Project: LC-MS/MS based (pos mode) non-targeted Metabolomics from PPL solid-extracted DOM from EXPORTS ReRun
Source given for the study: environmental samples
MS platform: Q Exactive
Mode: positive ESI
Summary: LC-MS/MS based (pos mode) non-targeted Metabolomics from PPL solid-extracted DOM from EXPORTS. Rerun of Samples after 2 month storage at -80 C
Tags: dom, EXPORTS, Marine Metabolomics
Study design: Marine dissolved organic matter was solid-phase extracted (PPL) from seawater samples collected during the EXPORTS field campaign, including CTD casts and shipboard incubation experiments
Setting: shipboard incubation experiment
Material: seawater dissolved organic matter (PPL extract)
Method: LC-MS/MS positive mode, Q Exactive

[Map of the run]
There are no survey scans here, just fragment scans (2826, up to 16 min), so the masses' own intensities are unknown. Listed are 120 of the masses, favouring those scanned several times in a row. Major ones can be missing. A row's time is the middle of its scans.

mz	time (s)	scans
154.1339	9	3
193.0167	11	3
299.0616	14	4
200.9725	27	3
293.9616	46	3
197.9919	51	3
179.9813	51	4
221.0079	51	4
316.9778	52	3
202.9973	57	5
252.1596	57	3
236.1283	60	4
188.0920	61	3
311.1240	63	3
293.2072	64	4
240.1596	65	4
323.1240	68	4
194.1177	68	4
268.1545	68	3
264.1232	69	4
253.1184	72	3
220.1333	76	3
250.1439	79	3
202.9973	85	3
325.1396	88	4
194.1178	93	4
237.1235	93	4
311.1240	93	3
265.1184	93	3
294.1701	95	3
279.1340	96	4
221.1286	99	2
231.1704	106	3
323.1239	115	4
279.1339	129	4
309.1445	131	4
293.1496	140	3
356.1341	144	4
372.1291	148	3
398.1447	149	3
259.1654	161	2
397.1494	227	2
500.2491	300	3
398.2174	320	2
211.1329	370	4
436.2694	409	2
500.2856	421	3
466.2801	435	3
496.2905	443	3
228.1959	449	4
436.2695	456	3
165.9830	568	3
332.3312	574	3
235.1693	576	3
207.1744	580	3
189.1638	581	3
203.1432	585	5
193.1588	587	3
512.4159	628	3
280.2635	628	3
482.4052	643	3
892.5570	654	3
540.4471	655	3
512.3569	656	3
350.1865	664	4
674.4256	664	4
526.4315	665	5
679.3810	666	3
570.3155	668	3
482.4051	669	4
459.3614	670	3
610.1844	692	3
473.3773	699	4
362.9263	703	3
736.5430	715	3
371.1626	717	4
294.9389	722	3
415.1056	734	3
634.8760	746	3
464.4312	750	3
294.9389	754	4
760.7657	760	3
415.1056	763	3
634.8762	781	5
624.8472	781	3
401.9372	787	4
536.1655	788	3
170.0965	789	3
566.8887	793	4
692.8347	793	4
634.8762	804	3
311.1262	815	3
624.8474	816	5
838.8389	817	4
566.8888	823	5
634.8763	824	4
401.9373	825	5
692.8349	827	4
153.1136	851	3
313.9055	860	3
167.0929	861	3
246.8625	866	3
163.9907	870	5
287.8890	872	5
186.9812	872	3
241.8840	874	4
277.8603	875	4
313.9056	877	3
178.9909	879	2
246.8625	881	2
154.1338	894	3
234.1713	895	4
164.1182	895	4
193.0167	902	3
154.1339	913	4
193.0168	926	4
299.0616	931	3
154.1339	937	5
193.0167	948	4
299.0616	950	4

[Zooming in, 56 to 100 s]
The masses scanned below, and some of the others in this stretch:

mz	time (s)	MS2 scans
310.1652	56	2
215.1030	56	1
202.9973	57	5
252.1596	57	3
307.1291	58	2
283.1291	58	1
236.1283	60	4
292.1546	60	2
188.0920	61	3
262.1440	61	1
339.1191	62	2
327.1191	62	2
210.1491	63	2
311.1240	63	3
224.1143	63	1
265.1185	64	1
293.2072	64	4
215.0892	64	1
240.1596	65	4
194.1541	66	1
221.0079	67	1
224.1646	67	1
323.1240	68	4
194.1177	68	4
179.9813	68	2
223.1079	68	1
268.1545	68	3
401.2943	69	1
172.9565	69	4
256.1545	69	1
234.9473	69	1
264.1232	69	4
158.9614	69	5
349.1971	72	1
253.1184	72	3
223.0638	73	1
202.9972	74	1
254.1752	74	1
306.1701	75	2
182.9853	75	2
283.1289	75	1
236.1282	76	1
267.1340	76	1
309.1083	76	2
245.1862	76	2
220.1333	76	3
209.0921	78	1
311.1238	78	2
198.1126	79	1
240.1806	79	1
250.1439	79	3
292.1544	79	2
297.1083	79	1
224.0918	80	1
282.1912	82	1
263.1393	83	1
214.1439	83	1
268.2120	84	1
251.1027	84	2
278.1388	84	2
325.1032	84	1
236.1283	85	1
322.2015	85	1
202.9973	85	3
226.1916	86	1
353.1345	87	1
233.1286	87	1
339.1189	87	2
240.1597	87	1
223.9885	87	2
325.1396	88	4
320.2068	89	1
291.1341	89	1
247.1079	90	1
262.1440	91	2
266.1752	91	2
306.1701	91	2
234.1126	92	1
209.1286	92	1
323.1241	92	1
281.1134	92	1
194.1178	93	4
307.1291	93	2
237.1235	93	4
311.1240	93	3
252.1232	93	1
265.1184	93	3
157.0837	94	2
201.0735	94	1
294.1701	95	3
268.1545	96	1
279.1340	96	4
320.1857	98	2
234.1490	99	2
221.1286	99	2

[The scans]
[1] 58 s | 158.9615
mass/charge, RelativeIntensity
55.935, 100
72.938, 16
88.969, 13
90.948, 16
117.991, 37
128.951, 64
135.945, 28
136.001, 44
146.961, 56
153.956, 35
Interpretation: Reads as salt cluster ion.

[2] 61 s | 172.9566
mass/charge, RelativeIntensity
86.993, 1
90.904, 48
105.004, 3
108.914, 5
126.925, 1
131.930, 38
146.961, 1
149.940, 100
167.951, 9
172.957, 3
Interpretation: Reads as inorganic or metal-containing ion.

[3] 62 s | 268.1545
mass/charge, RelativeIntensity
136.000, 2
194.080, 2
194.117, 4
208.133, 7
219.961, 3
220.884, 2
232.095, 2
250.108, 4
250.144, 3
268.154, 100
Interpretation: Ion formula C14H22NO4+; adduct and structure open.

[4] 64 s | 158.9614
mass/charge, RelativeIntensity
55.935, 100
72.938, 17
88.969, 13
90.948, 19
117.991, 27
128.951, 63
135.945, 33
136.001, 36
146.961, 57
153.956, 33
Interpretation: Reads as salt cluster ion.

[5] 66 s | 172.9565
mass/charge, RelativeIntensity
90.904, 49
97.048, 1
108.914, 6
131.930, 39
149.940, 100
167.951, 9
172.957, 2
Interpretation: Reads as inorganic or metal-containing ion.

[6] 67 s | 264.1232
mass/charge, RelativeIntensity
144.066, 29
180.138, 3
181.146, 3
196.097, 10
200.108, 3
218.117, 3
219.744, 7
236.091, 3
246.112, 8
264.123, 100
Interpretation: C14H18NO4+; most likely C14H17NO4 as [M+H]+. No structure assigned.
Annotated peaks: 264.123 precursor; 200.108 C13H14NO+ (CH2O2 + H2O lost); 196.097 C10H14NO3+ (C4H4O lost); 180.138 C11H18NO+ (C3O3 lost); 144.066 C6H10NO3+

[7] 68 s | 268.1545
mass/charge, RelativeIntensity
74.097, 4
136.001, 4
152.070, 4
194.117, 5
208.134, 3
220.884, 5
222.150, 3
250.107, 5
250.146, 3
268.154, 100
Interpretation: Ion formula C14H22NO4+; adduct and structure open. This scan alone may not settle the call.

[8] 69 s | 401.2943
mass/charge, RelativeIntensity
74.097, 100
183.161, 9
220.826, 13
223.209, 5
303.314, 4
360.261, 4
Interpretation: Small ions: 74.097 C4H12N+. Candidate ion formulas, none certain: C28H37N2+ 0.11. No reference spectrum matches.

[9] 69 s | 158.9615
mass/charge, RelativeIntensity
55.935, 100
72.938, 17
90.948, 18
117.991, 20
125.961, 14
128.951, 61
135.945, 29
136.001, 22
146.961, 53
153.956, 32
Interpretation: Reads as salt cluster ion.

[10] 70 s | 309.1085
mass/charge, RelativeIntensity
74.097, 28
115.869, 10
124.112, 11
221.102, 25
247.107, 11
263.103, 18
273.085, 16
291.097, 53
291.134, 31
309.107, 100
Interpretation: Precursor loses CH2O2 to 263.103. Small ions: 124.112 C8H14N+, 74.097 C4H12N+. No confident formula. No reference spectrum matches.

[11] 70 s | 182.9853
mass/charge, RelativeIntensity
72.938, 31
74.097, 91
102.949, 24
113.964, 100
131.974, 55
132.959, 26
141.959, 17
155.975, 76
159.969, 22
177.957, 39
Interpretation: Reads as inorganic or metal-containing ion.

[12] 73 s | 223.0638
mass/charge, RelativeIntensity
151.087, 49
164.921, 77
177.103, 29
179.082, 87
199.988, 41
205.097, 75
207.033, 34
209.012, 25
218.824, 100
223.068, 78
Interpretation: No confident formula. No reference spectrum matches.

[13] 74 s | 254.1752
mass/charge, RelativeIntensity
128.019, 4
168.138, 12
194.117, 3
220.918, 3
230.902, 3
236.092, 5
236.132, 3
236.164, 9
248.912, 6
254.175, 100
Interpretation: Tentative composition C14H24NO3+. This scan alone may not settle the call.

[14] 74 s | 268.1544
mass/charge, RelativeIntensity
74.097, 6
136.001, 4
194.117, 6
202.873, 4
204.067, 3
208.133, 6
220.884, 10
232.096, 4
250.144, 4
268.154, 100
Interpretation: Tentative composition C14H22NO4+.

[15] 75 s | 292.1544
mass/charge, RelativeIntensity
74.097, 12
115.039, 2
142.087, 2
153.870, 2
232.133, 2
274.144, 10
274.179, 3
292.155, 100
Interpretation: Ion formula C16H22NO4+; adduct and structure open.
Annotated peaks: 292.155 precursor; 274.144 C16H20NO3+ (H2O lost); 232.133 C14H18NO2+ (C2H4O2 lost); 142.087 C7H12NO2+; 115.039 C5H7O3+; 74.097 C4H12N+

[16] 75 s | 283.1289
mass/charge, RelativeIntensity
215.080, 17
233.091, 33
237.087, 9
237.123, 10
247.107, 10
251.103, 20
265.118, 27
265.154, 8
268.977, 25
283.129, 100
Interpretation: C13H19N2O5+; most likely C13H18N2O5 as [M+H]+. No structure assigned.
Annotated peaks: 283.129 precursor; 265.118 C13H17N2O4+ (H2O lost); 251.103 C12H15N2O4+ (CH4O lost); 237.123 C12H17N2O3+ (CH2O2 lost); 215.080 C9H13NO5+•

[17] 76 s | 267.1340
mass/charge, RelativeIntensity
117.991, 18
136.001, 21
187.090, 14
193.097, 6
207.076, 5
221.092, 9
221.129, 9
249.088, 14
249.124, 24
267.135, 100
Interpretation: Tentative composition C13H19N2O4+. This scan alone may not settle the call.

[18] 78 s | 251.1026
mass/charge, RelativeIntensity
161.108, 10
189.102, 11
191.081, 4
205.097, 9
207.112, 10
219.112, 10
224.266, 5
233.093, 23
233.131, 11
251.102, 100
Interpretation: Ion formula C12H15N2O4+; adduct and structure open.
Annotated peaks: 251.102 precursor; 233.093 C12H13N2O3+ (H2O lost); 207.112 C11H15N2O2+ (CO2 lost); 205.097 C11H13N2O2+ (CH2O2 lost); 191.081 C10H11N2O2+ (C2H4O2 lost); 189.102 C11H13N2O+ (CH2O3 lost); 161.108 C10H13N2+ (C2H2O4 lost)

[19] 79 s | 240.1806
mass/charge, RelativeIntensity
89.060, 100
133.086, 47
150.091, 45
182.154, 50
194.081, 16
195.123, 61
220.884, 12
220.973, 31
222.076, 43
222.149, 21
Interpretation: Tentative composition C10H26NO5+.

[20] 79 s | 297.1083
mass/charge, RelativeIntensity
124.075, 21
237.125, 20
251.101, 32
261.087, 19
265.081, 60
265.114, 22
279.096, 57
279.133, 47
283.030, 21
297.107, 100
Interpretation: Ion formula C13H17N2O6+; adduct and structure open. This scan alone may not settle the call.

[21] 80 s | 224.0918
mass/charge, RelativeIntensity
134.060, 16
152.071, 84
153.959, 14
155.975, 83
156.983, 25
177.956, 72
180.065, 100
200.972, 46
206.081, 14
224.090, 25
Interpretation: Ion formula C11H14NO4+; adduct and structure open.

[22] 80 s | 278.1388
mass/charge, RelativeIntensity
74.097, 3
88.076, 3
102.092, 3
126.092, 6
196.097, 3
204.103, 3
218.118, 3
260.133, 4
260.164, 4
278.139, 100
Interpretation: Tentative composition C15H20NO4+.
Annotated peaks: 278.139 precursor; 218.118 C13H16NO2+ (C2H4O2 lost); 204.103 C12H14NO2+ (C3H6O2 lost); 196.097 C10H14NO3+ (C5H6O lost); 126.092 C7H12NO+; 102.092 C5H12NO+; 88.076 C4H10NO+; 74.097 C4H12N+

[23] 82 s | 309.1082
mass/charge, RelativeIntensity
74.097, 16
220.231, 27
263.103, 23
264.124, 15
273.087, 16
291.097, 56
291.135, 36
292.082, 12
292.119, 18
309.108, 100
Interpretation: C14H17N2O6+; most likely C14H16N2O6 as [M+H]+. No structure assigned.

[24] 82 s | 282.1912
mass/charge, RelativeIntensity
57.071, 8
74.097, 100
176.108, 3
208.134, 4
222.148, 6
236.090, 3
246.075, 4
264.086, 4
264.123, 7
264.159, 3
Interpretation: Tentative composition C12H28NO6+. This spectrum alone may not be enough to confirm it.
Annotated peaks: 57.071 C4H9+

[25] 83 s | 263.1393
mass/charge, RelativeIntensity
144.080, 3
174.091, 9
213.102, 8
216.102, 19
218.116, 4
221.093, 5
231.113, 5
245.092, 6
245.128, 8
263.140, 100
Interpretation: C14H19N2O3+; most likely C14H18N2O3 as [M+H]+. No structure assigned.
Annotated peaks: 263.140 precursor; 231.113 C13H15N2O2+ (CH4O lost); 221.093 C11H13N2O3+ (C3H6 lost); 216.102 C13H14NO2+ (CH5NO lost); 213.102 C13H13N2O+; 174.091 C11H12NO+ (C3H7NO2 lost)

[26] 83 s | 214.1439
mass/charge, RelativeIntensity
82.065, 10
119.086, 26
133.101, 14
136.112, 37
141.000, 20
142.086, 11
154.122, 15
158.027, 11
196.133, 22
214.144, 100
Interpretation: Ion formula C11H20NO3+; adduct and structure open.
Annotated peaks: 214.144 precursor; 196.133 C11H18NO2+ (H2O lost); 142.086 C7H12NO2+ (C4H8O lost); 136.112 C9H14N+ (C2H6O3 lost); 133.101 C10H13+; 119.086 C9H11+; 82.065 C5H8N+

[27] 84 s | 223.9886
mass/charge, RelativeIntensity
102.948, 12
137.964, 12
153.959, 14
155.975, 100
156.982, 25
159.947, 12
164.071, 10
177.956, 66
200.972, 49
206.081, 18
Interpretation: Reads as inorganic or metal-containing ion.

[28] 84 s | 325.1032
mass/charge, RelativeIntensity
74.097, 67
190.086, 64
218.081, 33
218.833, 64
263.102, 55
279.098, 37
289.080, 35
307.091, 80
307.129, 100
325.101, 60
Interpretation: Precursor loses CH2O2 to 279.098. Small ions: 74.097 C4H12N+. No confident formula. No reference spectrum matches.

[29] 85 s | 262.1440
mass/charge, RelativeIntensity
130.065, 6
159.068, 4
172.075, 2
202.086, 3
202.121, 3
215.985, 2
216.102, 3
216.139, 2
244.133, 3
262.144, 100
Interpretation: C15H20NO3+; most likely C15H19NO3 as [M+H]+. No structure assigned.
Annotated peaks: 262.144 precursor; 244.133 C15H18NO2+ (H2O lost); 216.139 C14H18NO+ (CH2O2 lost); 216.102 C13H14NO2+ (C2H6O lost); 202.086 C12H12NO2+ (C3H8O lost); 172.075 C11H10NO+ (C4H10O2 lost); 159.068 C10H9NO+•; 130.065 C9H8N+

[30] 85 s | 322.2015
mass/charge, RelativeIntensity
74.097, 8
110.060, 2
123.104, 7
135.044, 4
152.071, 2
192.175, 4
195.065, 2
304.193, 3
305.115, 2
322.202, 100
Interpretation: C18H28NO4+; most likely C18H27NO4 as [M+H]+. No structure assigned.
Annotated peaks: 322.202 precursor; 195.065 C10H11O4+; 192.175 C13H22N+; 152.071 C8H10NO2+; 135.044 C8H7O2+; 110.060 C6H8NO+; 74.097 C4H12N+

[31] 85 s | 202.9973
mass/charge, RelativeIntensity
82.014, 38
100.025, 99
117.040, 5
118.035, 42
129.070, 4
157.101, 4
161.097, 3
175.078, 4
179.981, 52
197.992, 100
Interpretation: Probably not a sample metabolite as such: magnesium adduct ion, MgC4H7N2O4S+.

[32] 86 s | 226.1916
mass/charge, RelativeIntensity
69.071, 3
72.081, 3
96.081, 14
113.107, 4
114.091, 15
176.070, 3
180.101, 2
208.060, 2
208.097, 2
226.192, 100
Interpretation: C12H24N3O+; most likely C12H23N3O as [M+H]+. No structure assigned. This scan alone may not settle the call.
Annotated peaks: 226.192 precursor; 114.091 C6H12NO+; 113.107 C6H13N2+; 96.081 C6H10N+; 72.081 C4H10N+; 69.071 C5H9+

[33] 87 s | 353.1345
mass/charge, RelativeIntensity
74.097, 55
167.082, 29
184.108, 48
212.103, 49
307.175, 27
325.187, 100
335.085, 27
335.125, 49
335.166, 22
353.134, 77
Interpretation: Tentative composition C16H21N2O7+. This scan alone may not settle the call.

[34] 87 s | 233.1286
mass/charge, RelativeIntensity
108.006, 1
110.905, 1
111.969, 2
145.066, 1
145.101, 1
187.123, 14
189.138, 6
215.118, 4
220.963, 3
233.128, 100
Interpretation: C13H17N2O2+; most likely C13H16N2O2 as [M+H]+. No structure assigned.
Annotated peaks: 233.128 precursor; 215.118 C13H15N2O+ (H2O lost); 189.138 C12H17N2+ (CO2 lost); 187.123 C12H15N2+ (CH2O2 lost); 145.101 C11H13+ (C2H4N2O2 lost); 145.066 C10H9O+ (C3H8N2O lost)

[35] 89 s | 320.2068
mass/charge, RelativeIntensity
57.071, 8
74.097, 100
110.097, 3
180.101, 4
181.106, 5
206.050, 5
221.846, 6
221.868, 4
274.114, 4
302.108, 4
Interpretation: Candidate ion formulas, none certain: C15H30NO6+ 0.54. If C15H30NO6+: fragments: 74.097 C4H12N+, 57.071 C4H9+. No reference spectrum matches.

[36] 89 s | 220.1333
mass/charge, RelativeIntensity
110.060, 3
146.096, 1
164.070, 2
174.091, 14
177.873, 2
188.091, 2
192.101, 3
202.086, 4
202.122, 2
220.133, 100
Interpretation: Ion formula C13H18NO2+; adduct and structure open.
Annotated peaks: 220.133 precursor; 174.091 C11H12NO+ (C2H6O lost); 164.070 C9H10NO2+ (C4H8 lost); 146.096 C10H12N+ (C3H6O2 lost); 110.060 C6H8NO+

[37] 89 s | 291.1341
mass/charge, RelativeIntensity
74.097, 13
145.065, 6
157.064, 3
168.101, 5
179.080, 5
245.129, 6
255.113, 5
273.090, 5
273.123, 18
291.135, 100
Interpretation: Tentative composition C15H19N2O4+.

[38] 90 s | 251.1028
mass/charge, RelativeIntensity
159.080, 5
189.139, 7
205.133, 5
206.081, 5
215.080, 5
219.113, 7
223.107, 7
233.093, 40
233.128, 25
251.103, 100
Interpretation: Ion formula C12H15N2O4+; adduct and structure open.

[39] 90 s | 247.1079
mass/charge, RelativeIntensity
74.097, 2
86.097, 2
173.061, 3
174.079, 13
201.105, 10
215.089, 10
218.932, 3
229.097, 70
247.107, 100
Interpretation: C13H15N2O3+; most likely C13H14N2O3 as [M+H]+. No structure assigned.
Annotated peaks: 247.107 precursor; 229.097 C13H13N2O2+ (H2O lost); 174.079 C10H10N2O+•; 173.061 C11H9O2+ (C2H6N2O lost)

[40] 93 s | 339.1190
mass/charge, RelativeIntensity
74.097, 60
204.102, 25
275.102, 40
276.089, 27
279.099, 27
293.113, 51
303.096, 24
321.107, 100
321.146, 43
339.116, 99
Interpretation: Tentative composition C15H19N2O7+.

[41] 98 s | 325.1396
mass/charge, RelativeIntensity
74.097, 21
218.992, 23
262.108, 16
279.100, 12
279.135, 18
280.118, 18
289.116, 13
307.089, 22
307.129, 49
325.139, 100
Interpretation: Ion formula C15H21N2O6+; adduct and structure open.
Annotated peaks: 325.139 precursor; 307.129 C15H19N2O5+ (H2O lost); 280.118 C14H18NO5+ (CH3NO lost); 279.135 C14H19N2O4+ (CH2O2 lost); 262.108 C14H16NO4+ (CH5NO2 lost); 74.097 C4H12N+

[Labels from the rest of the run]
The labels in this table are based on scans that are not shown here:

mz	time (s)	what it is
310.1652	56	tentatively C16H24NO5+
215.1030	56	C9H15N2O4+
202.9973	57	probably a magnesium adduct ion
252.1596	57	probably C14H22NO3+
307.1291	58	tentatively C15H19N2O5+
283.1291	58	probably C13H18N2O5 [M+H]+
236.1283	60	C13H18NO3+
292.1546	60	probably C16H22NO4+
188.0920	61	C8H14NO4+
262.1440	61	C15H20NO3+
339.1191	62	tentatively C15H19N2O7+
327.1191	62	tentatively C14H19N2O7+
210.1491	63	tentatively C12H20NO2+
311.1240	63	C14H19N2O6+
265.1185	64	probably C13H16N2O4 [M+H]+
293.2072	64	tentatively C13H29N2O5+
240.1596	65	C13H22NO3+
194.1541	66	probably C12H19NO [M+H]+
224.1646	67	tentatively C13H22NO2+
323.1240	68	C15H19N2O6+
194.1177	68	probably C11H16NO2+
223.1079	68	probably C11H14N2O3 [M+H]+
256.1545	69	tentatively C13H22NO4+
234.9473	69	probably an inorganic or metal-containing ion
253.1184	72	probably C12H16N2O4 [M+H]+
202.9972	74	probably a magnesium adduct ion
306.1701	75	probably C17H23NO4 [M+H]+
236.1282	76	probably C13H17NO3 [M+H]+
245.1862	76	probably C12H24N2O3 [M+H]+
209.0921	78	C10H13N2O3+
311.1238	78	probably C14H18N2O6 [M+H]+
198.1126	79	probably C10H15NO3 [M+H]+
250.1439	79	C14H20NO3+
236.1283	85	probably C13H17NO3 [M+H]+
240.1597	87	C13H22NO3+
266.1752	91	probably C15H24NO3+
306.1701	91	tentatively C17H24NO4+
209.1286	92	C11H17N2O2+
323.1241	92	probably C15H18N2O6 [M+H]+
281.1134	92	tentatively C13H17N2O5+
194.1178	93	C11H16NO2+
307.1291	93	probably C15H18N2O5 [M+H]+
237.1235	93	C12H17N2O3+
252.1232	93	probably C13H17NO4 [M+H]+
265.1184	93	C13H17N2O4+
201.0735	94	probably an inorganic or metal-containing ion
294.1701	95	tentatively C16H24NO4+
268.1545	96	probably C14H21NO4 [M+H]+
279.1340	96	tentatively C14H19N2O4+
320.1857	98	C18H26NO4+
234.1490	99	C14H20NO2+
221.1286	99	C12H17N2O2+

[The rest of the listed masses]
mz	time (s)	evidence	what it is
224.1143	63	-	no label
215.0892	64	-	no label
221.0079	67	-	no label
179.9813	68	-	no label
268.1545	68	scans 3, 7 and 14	probably C14H22NO4+
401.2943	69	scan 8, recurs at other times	no label (perhaps background, or a peak's tail)
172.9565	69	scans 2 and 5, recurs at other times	probably an inorganic or metal-containing ion (perhaps background, or a peak's tail)
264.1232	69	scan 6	probably C14H17NO4 [M+H]+
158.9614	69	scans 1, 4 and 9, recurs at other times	probably a salt cluster ion (perhaps background, or a peak's tail)
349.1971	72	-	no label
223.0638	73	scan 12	no label
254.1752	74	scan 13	tentatively C14H24NO3+
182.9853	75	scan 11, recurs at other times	probably an inorganic or metal-containing ion (perhaps background, or a peak's tail)
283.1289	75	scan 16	probably C13H18N2O5 [M+H]+
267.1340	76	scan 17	tentatively C13H19N2O4+
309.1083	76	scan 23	probably C14H16N2O6 [M+H]+
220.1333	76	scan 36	C13H18NO2+
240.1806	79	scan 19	tentatively C10H26NO5+
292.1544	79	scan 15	C16H22NO4+
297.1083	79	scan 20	probably C13H17N2O6+
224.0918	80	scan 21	probably C11H14NO4+
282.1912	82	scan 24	tentatively C12H28NO6+
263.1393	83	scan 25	probably C14H18N2O3 [M+H]+
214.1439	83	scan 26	C11H20NO3+
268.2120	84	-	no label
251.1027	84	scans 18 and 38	C12H15N2O4+
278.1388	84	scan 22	tentatively C15H20NO4+
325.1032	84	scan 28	no label
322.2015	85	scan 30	probably C18H27NO4 [M+H]+
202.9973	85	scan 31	probably a magnesium adduct ion
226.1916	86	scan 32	probably C12H23N3O [M+H]+
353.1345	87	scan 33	tentatively C16H21N2O7+
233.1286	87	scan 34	probably C13H16N2O2 [M+H]+
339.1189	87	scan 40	tentatively C15H19N2O7+
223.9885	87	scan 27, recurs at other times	probably an inorganic or metal-containing ion (perhaps background, or a peak's tail)
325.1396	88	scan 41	C15H21N2O6+
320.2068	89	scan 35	no label
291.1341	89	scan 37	tentatively C15H19N2O4+
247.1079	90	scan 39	probably C13H14N2O3 [M+H]+
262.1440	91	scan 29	probably C15H19NO3 [M+H]+
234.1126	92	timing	probably [M+H-H2O]+ of the molecule that gives 252.1232 (C13H17NO4)
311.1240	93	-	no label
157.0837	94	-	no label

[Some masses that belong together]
- At 93 s, 2 masses probably come from one molecule, C13H17NO4: 252.1232 [M+H]+ and 234.1126 [M+H-H2O]+.